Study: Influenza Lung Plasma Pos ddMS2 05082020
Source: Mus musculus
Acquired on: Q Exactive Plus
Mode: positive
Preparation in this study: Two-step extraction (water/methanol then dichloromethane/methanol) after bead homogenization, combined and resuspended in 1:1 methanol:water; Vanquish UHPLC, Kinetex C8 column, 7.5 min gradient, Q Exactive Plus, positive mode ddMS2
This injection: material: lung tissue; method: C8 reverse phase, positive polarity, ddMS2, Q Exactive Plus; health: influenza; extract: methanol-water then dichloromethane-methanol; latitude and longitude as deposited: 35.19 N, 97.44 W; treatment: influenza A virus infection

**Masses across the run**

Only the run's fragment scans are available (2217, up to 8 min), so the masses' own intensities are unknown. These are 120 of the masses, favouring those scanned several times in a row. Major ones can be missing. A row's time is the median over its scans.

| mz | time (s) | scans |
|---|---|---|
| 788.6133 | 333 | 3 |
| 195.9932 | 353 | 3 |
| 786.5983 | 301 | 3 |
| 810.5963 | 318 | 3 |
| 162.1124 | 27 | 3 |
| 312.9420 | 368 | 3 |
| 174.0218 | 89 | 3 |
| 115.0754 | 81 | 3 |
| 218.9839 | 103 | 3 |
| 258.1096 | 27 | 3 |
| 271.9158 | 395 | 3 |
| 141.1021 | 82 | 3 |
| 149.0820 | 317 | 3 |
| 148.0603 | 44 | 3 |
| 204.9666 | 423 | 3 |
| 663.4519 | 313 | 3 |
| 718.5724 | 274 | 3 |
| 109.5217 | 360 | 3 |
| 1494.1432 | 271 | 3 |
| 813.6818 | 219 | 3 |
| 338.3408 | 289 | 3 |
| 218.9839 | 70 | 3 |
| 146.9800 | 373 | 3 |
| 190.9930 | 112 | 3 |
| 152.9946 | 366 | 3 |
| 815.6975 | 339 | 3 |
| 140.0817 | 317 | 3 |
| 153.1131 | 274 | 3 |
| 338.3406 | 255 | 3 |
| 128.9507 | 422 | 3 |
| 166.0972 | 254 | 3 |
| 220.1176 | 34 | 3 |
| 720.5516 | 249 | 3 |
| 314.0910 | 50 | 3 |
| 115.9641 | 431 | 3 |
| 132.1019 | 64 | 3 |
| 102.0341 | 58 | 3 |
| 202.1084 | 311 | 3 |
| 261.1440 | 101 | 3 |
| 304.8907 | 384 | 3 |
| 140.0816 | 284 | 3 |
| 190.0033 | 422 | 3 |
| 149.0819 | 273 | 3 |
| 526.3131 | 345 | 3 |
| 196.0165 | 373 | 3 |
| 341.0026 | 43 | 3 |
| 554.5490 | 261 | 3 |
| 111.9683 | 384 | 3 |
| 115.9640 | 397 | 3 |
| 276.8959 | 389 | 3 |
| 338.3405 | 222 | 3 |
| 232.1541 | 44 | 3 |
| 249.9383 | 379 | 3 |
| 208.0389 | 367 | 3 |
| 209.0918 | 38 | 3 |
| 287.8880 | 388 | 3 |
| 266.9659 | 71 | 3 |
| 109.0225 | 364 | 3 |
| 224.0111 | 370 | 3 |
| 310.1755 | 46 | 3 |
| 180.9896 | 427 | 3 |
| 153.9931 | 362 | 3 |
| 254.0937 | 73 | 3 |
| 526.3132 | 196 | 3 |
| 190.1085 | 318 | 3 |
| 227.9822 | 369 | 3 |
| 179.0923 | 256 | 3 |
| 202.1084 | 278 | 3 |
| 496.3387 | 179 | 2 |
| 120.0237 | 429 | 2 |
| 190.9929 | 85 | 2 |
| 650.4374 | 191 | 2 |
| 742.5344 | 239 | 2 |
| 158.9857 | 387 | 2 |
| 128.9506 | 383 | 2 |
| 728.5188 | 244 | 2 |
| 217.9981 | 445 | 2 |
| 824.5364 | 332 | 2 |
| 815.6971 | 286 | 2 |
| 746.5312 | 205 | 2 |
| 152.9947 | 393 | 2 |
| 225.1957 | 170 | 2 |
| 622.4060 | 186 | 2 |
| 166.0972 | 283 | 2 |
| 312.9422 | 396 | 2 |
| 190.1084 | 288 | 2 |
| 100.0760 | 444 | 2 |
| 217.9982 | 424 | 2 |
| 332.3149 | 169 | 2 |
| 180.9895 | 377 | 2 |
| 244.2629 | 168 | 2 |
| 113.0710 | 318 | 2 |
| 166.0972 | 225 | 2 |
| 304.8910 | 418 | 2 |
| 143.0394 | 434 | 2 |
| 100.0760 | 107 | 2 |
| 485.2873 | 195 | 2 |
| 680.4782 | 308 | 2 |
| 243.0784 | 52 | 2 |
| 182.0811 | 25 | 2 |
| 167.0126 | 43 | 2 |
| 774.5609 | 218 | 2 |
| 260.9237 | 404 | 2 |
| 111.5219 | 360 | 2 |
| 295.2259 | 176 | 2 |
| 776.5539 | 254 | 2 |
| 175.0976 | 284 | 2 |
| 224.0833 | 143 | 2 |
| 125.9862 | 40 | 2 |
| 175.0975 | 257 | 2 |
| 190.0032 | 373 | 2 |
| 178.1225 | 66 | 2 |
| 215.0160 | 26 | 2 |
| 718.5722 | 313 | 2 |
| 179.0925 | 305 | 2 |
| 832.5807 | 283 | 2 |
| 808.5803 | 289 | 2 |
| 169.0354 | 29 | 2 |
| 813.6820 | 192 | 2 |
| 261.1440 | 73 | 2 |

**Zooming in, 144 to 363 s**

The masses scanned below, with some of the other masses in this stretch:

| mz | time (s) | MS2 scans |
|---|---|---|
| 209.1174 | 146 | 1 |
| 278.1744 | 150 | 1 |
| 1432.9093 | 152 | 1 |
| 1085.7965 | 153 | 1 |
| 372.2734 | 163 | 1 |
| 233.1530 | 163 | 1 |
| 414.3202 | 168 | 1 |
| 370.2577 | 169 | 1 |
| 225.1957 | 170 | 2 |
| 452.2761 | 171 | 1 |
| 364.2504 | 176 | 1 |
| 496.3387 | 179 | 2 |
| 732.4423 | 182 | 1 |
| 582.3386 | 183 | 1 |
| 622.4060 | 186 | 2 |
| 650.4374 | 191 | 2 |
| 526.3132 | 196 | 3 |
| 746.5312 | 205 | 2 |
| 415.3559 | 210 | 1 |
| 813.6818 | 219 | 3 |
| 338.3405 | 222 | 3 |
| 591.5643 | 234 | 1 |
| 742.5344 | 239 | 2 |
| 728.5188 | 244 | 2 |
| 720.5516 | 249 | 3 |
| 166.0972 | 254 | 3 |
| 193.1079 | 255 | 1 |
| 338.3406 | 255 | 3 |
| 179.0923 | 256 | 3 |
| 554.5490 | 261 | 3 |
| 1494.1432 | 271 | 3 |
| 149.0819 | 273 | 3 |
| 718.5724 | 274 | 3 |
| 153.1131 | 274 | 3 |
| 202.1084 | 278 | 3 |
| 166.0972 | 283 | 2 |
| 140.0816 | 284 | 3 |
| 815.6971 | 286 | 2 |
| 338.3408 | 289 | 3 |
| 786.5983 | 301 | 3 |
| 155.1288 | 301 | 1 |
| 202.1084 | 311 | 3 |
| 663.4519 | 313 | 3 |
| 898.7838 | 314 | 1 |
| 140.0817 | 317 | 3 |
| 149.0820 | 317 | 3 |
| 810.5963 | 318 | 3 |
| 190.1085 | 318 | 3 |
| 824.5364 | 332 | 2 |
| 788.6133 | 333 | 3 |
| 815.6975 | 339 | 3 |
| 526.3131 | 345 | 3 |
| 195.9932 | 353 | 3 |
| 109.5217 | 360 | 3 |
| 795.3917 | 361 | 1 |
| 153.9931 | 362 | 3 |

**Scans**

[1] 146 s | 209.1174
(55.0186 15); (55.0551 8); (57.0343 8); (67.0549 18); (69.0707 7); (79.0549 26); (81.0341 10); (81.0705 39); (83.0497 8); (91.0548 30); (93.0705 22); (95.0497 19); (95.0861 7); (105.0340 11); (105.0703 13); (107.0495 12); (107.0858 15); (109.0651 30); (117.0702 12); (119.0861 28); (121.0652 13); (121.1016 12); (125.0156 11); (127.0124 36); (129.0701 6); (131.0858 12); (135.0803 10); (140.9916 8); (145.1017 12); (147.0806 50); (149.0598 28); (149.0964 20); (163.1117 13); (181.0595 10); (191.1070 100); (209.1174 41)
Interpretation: The ion is C12H17O3+. (p = 0.91)

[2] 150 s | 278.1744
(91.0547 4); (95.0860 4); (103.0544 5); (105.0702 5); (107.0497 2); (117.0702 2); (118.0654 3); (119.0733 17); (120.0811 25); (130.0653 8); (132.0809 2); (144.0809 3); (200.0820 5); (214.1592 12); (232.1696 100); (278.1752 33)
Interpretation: C16H24NO3+; most likely C16H23NO3 as [M+H]+. No structure assigned. (p = 0.99). Class: Carboxylic acids and derivatives.
Candidates for C16H23NO3 [M+H]+, with the chance of each:
18% CCCCCC(=O)CNC(Cc1ccccc1)C(=O)O (in silico)
82% something else

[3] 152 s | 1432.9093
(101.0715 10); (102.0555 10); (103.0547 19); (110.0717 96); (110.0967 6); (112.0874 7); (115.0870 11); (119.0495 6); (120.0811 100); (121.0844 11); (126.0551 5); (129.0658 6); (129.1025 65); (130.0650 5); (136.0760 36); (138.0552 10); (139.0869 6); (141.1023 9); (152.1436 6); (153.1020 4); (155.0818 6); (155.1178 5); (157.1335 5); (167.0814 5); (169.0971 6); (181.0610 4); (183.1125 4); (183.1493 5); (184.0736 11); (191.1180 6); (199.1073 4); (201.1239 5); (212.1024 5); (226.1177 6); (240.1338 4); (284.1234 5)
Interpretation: Fragments with one fitting formula: 136.0760 C8H10NO+, 120.0811 C8H10N+, 115.0870 C5H11N2O+, 110.0717 C5H8N3+, 103.0547 C8H7+.

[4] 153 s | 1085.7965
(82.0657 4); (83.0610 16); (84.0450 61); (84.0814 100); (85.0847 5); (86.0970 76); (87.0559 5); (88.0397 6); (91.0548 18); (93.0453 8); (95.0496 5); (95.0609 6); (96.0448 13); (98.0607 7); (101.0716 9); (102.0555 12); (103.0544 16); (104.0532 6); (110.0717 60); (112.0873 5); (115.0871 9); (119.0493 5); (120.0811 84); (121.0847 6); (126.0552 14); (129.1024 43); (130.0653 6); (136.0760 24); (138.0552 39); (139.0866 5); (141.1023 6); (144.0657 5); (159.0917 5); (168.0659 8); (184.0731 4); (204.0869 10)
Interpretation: Fragments with one fitting formula: 120.0811 C8H10N+, 110.0717 C5H8N3+, 86.0970 C5H12N+, 84.0814 C5H10N+, 84.0450 C4H6NO+.

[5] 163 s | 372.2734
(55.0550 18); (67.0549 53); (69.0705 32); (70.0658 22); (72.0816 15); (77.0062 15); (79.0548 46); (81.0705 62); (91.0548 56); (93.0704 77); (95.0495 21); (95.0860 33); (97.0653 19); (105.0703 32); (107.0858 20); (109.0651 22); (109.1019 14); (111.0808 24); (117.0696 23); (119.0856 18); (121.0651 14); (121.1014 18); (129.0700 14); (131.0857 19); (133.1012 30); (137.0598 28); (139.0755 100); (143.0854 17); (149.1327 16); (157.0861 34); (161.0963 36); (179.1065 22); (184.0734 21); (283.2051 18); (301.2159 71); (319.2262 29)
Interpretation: The ion is C20H38NO5+. (p = 1.00) Class: Fatty Acyls.

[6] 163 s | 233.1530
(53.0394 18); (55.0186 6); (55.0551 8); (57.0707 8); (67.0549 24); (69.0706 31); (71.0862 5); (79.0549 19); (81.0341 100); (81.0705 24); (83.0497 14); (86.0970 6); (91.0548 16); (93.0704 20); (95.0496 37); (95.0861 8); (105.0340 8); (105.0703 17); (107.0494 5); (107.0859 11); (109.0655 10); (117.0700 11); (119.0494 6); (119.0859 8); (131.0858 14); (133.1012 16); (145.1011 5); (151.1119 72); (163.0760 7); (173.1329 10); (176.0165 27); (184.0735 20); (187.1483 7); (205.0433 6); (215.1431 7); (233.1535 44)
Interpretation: The ion is C15H21O2+. May be an in-source fragment. (p = 0.99)

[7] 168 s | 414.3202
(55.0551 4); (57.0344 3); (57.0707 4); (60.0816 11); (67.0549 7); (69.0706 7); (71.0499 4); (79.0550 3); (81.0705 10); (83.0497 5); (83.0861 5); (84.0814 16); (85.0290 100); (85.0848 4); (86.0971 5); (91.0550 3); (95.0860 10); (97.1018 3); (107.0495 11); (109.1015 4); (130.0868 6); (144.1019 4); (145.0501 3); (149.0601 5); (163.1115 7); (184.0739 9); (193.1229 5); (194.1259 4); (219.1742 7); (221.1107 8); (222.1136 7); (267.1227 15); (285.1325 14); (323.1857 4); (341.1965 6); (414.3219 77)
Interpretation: CAR 16:1;O, C23H43NO5, [M+H]+; acylcarnitine by its class-specific fragments. Only the carbons, unsaturation and extra oxygens of the chain are known.

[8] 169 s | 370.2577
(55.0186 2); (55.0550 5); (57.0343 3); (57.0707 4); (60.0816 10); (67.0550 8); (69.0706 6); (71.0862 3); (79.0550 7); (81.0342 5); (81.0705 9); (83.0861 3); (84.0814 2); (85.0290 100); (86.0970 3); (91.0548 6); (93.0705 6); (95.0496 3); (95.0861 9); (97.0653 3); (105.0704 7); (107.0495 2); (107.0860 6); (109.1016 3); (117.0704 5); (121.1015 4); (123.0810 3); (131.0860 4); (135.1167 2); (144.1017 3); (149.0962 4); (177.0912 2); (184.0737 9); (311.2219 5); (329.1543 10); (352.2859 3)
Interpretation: Lipid: CAR 13:2;O (C20H35NO5, [M+H]+). Only the carbons, unsaturation and extra oxygens of the chain are known.

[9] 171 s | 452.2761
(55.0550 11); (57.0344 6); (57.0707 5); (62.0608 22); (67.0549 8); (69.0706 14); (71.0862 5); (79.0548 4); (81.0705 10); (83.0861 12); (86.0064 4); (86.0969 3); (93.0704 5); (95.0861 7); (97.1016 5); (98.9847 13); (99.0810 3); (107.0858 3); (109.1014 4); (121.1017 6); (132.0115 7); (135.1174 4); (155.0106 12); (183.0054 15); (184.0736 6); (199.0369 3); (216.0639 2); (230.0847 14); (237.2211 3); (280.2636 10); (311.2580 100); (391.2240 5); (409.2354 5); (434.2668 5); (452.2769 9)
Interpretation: Comes out with scan 7, and the two masses fit one molecule, C23H43NO5, as [M+H]+ there and [M+K]+ here. Without that clue: The ion is C21H43NO7P+. (p = 1.00) Class: Glycerophospholipids.

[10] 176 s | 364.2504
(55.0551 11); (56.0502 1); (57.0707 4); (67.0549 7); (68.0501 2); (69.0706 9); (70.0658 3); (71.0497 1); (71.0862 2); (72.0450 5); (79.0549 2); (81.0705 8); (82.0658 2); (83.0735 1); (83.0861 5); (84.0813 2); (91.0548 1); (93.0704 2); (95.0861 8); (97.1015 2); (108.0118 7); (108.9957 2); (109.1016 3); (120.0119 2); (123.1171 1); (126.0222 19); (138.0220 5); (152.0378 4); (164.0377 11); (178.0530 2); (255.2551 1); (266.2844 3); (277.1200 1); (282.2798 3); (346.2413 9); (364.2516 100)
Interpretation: C18H38NO4S+; most likely C18H37NO4S as [M+H]+. No structure assigned. (p = 0.82).
Candidates for C18H37NO4S [M+H]+, with the chance of each:
19% CCCCCCCCCCCCCCC(=O)CNCCS(=O)(=O)O (in silico)
81% something else

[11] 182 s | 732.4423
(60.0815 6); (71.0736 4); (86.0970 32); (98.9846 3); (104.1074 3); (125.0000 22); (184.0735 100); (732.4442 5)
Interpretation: Best ion formula, uncertain: C37H67NO11P+. (p = 0.65)

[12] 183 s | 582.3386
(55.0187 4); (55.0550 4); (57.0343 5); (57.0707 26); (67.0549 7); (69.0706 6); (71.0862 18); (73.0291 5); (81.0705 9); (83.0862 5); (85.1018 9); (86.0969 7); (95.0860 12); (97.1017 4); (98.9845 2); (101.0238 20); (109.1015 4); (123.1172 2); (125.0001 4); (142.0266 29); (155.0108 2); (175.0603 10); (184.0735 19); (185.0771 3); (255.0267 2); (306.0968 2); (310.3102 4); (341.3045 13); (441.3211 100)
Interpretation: The ion is C27H53NO10P+. (p = 0.99) Class: Glycerophospholipids.

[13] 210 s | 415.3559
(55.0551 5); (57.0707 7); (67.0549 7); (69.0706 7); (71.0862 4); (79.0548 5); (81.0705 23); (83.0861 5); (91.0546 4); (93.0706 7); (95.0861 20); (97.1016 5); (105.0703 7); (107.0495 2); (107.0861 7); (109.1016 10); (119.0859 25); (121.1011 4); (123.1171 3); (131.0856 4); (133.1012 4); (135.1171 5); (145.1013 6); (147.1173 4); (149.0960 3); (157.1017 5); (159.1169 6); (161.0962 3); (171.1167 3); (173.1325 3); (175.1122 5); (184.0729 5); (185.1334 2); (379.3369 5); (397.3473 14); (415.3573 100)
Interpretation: The ion is C28H47O2+. (p = 1.00) Class: Steroids and steroid derivatives.

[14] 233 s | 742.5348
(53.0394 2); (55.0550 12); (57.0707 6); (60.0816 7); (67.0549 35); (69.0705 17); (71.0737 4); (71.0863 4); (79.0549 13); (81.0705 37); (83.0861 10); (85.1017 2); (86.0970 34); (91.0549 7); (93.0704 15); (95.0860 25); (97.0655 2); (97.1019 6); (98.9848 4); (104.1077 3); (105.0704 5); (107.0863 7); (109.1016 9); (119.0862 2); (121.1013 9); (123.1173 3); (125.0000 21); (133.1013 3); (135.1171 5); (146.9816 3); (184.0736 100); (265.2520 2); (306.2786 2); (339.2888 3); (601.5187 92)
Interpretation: The ion is C41H77NO8P+. (p = 1.00) Class: Glycerophospholipids.

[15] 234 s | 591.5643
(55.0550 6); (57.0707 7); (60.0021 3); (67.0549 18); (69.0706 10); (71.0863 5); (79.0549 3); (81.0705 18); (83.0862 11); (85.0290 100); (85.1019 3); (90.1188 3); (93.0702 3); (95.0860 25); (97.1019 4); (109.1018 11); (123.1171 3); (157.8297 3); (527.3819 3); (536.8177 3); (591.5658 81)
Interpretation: Fragments with one fitting formula: 95.0860 C7H11+, 85.0290 C4H5O2+, 83.0862 C6H11+, 81.0705 C6H9+, 67.0549 C5H7+.

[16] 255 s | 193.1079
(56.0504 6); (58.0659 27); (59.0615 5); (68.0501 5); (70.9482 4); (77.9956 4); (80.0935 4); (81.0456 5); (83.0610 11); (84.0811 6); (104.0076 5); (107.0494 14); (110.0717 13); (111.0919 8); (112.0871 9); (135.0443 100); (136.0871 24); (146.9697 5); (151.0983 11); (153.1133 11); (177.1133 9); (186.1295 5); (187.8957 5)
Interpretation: Best ion formula, uncertain: C9H13N4O+. This ion alone may not settle the call. (p = 0.63)

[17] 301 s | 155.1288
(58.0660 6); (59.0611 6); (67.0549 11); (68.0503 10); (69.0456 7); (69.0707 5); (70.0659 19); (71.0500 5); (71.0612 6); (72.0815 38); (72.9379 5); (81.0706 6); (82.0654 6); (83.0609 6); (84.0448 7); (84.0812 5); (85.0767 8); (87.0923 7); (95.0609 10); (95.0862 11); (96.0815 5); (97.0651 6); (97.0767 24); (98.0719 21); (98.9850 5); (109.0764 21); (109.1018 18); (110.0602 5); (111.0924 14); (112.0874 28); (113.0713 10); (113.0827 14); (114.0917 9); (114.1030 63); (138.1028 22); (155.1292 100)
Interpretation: The ion is C7H15N4+. (p = 1.00)

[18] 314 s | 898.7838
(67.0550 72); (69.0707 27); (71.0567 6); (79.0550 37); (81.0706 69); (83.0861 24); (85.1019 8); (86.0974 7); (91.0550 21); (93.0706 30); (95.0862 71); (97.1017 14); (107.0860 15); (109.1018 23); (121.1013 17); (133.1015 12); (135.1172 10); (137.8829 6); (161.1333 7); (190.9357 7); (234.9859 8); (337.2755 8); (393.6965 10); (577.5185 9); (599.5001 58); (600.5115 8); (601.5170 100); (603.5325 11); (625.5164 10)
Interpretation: The ion is C57H104NO6+. (p = 1.00)

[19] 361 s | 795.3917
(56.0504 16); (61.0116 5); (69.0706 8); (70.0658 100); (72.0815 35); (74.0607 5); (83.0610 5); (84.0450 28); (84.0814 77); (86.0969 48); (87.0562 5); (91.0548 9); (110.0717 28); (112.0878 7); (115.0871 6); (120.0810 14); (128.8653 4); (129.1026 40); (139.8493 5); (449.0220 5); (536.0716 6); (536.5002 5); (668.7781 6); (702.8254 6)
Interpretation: Fragments with one fitting formula: 129.1026 C6H13N2O+, 86.0969 C5H12N+, 84.0814 C5H10N+, 72.0815 C4H10N+, 70.0658 C4H8N+.

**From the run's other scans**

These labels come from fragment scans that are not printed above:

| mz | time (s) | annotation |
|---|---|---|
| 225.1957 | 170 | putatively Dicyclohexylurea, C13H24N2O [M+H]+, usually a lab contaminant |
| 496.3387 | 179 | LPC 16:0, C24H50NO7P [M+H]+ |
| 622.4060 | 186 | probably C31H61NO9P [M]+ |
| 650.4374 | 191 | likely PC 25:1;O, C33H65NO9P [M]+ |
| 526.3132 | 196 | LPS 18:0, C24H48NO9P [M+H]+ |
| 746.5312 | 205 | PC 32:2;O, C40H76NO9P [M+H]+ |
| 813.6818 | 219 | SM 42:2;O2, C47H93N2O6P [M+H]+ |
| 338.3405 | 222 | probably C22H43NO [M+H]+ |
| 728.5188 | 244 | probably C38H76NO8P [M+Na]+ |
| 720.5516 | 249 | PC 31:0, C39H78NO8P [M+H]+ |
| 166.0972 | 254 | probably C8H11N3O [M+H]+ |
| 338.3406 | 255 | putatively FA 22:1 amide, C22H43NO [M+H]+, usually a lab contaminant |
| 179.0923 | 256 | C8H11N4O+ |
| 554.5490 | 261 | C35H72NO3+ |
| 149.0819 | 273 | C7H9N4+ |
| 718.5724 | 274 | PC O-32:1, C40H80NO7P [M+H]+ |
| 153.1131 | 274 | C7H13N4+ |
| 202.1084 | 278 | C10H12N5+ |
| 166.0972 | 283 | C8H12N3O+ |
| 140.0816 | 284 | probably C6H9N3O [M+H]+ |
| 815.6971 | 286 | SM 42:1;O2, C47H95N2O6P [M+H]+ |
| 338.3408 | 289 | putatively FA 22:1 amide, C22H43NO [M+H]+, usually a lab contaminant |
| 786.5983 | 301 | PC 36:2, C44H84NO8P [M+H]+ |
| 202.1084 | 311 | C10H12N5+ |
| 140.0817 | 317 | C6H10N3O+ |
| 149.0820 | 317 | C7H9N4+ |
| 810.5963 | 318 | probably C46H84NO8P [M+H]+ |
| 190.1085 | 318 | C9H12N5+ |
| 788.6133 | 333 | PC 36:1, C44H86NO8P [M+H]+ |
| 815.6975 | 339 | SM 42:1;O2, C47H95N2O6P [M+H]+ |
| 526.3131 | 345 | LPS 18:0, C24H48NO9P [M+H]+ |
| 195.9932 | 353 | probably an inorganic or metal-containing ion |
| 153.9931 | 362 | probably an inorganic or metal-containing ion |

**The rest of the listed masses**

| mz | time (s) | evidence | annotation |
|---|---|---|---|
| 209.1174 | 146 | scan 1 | C12H17O3+ |
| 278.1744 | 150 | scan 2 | probably C16H23NO3 [M+H]+ |
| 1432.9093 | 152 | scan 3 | not assigned |
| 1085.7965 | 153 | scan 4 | not assigned |
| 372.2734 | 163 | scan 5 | C20H38NO5+ |
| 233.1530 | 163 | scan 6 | C15H21O2+ |
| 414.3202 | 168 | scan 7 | CAR 16:1;O, C23H43NO5 [M+H]+ |
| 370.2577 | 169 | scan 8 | CAR 13:2;O, C20H35NO5 [M+H]+ |
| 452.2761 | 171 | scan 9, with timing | C21H43NO7P+, though it may just be [M+K]+ of the molecule that gives 414.3202 (CAR 16:1;O) |
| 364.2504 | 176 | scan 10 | probably C18H37NO4S [M+H]+ |
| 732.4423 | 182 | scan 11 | tentatively C37H67NO11P+ |
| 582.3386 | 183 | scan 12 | C27H53NO10P+ |
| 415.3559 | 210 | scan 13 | C28H47O2+ |
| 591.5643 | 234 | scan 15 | not assigned |
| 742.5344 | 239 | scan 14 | C41H77NO8P+ |
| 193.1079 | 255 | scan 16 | tentatively C9H13N4O+ |
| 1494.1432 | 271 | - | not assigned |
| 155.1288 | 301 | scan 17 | C7H15N4+ |
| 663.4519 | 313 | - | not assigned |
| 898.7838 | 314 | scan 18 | C57H104NO6+ |
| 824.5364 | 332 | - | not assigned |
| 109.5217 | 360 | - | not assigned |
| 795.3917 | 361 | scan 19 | not assigned |